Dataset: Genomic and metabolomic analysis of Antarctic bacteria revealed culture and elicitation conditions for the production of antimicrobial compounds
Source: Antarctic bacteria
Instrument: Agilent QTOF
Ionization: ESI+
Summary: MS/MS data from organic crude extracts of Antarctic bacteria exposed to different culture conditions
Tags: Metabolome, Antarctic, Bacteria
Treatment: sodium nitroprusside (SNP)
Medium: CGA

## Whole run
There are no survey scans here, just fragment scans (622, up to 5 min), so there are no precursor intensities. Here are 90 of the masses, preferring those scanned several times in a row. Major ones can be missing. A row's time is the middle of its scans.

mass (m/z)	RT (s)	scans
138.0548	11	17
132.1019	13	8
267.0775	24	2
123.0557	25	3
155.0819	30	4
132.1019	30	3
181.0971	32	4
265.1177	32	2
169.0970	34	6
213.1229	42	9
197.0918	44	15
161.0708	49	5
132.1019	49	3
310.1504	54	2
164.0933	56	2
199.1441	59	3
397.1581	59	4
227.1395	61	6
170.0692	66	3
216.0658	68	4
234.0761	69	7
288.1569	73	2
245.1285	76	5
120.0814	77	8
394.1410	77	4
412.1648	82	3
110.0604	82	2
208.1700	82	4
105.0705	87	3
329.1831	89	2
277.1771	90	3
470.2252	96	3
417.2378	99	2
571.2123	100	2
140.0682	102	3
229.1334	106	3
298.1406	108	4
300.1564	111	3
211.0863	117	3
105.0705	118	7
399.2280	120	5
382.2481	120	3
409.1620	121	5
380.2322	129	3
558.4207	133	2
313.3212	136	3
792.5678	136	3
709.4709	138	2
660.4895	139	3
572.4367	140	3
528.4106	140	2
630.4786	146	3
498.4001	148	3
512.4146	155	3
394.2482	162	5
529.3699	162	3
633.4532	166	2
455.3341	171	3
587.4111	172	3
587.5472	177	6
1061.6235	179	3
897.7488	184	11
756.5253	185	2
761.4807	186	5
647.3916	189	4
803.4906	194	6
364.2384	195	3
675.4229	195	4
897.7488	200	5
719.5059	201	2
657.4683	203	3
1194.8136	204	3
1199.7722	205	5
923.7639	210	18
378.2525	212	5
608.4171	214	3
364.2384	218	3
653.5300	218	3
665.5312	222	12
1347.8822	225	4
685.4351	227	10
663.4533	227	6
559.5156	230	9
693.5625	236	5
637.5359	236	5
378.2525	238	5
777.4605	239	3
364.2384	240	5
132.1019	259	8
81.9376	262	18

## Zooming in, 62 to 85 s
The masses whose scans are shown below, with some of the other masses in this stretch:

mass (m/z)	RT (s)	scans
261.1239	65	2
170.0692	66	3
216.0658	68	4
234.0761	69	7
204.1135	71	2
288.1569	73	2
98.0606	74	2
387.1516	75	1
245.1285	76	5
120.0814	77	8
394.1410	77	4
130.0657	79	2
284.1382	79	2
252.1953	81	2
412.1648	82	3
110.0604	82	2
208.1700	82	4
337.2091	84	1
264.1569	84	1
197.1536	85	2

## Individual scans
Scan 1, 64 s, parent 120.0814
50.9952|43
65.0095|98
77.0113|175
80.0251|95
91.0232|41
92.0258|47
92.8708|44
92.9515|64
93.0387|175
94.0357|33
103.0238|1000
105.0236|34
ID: Best ion formula, uncertain: C8H10N+. Possibly formed in the source.

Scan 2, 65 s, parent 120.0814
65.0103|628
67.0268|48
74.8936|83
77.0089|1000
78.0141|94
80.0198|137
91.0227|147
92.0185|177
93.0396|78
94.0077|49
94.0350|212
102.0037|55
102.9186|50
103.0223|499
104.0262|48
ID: Best ion formula, uncertain: C8H10N+. This scan alone may not settle the call. Some main peaks are unassigned, so the spectrum may be mixed.

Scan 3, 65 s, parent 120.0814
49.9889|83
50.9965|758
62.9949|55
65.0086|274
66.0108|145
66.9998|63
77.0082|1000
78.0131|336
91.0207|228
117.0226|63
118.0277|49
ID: Best ion formula, uncertain: C8H10N+. This scan alone may not settle the call. Some main peaks are unassigned, so the spectrum may be mixed.

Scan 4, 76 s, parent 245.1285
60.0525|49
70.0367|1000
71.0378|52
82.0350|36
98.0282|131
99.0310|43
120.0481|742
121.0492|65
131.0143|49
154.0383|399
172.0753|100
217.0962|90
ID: Best ion formula, uncertain: C14H17N2O2+. This scan alone may not settle the call. Some main peaks are unassigned, so the spectrum may be mixed.

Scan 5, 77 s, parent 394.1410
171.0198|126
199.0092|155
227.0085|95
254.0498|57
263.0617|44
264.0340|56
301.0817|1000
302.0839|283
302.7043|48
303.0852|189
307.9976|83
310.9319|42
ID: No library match. Ranked ion formulas (unconfirmed): C18H24N3O5S+, score 0.31.

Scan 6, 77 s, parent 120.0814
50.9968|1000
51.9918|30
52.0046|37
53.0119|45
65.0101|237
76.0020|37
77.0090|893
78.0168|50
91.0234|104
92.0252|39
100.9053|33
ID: Best ion formula, uncertain: C8H10N+. This scan alone may not settle the call. Some main peaks are unassigned, so the spectrum may be mixed.

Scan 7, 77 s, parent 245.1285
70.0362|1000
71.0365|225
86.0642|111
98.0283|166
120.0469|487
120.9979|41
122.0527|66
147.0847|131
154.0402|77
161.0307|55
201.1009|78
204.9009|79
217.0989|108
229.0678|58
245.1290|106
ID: Best ion formula, uncertain: C14H17N2O2+. This scan alone may not settle the call.

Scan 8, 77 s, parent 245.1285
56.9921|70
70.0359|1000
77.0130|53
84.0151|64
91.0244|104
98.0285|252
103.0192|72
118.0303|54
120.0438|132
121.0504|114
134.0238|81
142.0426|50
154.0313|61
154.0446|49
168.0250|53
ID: Best ion formula, uncertain: C14H17N2O2+. This scan alone may not settle the call. Some main peaks are unassigned, so the spectrum may be mixed.

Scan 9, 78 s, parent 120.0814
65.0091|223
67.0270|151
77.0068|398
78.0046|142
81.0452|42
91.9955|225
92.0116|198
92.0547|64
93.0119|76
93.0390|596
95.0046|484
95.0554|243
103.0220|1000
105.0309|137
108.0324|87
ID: Best ion formula, uncertain: C8H10N+. This scan alone may not settle the call.

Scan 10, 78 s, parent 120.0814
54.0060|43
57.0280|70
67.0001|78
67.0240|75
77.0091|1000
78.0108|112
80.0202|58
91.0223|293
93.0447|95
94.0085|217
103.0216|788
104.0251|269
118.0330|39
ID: Best ion formula, uncertain: C8H10N+. Some main peaks are unassigned, so the spectrum may be mixed.

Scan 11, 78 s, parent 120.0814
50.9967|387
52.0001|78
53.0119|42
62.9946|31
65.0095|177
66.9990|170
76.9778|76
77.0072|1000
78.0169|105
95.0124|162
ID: Best ion formula, uncertain: C8H10N+. This scan alone may not settle the call. Some main peaks are unassigned, so the spectrum may be mixed.

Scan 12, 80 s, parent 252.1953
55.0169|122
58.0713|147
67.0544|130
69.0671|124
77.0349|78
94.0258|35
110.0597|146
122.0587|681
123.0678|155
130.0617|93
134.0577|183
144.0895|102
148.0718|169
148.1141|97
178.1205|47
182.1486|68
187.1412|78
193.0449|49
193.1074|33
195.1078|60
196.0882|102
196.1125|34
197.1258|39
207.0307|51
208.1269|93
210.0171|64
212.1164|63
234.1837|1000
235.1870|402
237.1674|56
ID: Composition C15H26NO2+; not identified further. Confidence 0.96.
Peak assignments: 234.1837 C15H24NO+ loss of H2O; 178.1205 C11H16NO+ loss of C4H10O; 122.0587 C7H8NO+; 110.0597 C6H8NO+; 67.0544 C5H7+; 55.0169 C3H3O+

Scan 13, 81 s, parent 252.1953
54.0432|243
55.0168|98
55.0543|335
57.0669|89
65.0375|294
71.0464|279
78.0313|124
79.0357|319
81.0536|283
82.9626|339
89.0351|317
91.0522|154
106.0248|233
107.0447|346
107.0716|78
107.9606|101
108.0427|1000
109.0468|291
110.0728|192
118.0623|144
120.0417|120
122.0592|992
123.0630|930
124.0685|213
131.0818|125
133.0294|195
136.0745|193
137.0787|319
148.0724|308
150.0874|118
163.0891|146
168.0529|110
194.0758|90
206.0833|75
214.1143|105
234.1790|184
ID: Best ion formula, uncertain: C15H26NO2+. Some main peaks are unassigned, so the spectrum may be mixed.

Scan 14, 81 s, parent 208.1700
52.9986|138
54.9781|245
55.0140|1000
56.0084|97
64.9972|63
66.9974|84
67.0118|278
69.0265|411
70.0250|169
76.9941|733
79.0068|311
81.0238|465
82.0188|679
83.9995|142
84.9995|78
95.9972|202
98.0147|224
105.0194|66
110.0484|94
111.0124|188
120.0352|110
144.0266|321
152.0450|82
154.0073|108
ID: Best ion formula, uncertain: C13H22NO+. This scan alone may not settle the call. Some main peaks are unassigned, so the spectrum may be mixed.

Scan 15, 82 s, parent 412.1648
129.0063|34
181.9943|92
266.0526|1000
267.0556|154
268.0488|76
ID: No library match. Ranked ion formulas (unconfirmed): C20H27KN3O4+, score 0.73. The first would be C20H27N3O4 as [M+K]+. Under C20H27KN3O4+: fragments: 266.0526 C9H13KN3O4+, 181.9943 C4H5KN3O3+.

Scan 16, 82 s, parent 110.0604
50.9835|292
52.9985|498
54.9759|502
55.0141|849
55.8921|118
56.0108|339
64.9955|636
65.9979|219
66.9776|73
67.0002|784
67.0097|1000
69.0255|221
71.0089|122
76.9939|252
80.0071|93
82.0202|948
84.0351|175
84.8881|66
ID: Best ion formula, uncertain: C6H8NO+. This scan alone may not settle the call. Some main peaks are unassigned, so the spectrum may be mixed.

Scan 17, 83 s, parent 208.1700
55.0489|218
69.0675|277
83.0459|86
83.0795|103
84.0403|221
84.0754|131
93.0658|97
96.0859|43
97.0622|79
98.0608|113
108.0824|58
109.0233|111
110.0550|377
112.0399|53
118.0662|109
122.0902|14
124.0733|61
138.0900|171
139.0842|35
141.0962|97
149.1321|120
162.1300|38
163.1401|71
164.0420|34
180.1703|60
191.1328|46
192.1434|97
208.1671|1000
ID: Best ion formula, uncertain: C13H22NO+. This scan alone may not settle the call. Some main peaks are unassigned, so the spectrum may be mixed.

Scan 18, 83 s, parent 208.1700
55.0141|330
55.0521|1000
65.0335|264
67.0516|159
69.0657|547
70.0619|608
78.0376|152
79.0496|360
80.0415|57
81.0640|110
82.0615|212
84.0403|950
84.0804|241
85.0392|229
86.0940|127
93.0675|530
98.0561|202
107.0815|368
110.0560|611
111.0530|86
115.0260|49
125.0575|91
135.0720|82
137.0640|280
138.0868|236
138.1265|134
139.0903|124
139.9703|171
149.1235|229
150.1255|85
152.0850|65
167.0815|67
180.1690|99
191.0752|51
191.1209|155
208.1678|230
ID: Best ion formula, uncertain: C13H22NO+. This scan alone may not settle the call. Some main peaks are unassigned, so the spectrum may be mixed.

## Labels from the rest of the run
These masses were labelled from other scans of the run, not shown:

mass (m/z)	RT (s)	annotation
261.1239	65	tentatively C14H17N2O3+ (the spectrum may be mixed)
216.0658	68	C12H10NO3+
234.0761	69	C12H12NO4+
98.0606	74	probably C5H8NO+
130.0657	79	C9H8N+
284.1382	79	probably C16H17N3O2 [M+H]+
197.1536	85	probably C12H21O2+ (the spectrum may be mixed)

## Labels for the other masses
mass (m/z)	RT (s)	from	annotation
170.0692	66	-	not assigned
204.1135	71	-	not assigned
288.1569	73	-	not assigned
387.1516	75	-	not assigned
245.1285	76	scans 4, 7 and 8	tentatively C14H17N2O2+ (the spectrum may be mixed)
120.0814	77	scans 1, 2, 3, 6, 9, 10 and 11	tentatively C8H10N+
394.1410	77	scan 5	not assigned
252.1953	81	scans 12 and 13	C15H26NO2+
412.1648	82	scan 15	not assigned
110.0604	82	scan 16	tentatively C6H8NO+ (the spectrum may be mixed)
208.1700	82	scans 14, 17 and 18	tentatively C13H22NO+ (the spectrum may be mixed)
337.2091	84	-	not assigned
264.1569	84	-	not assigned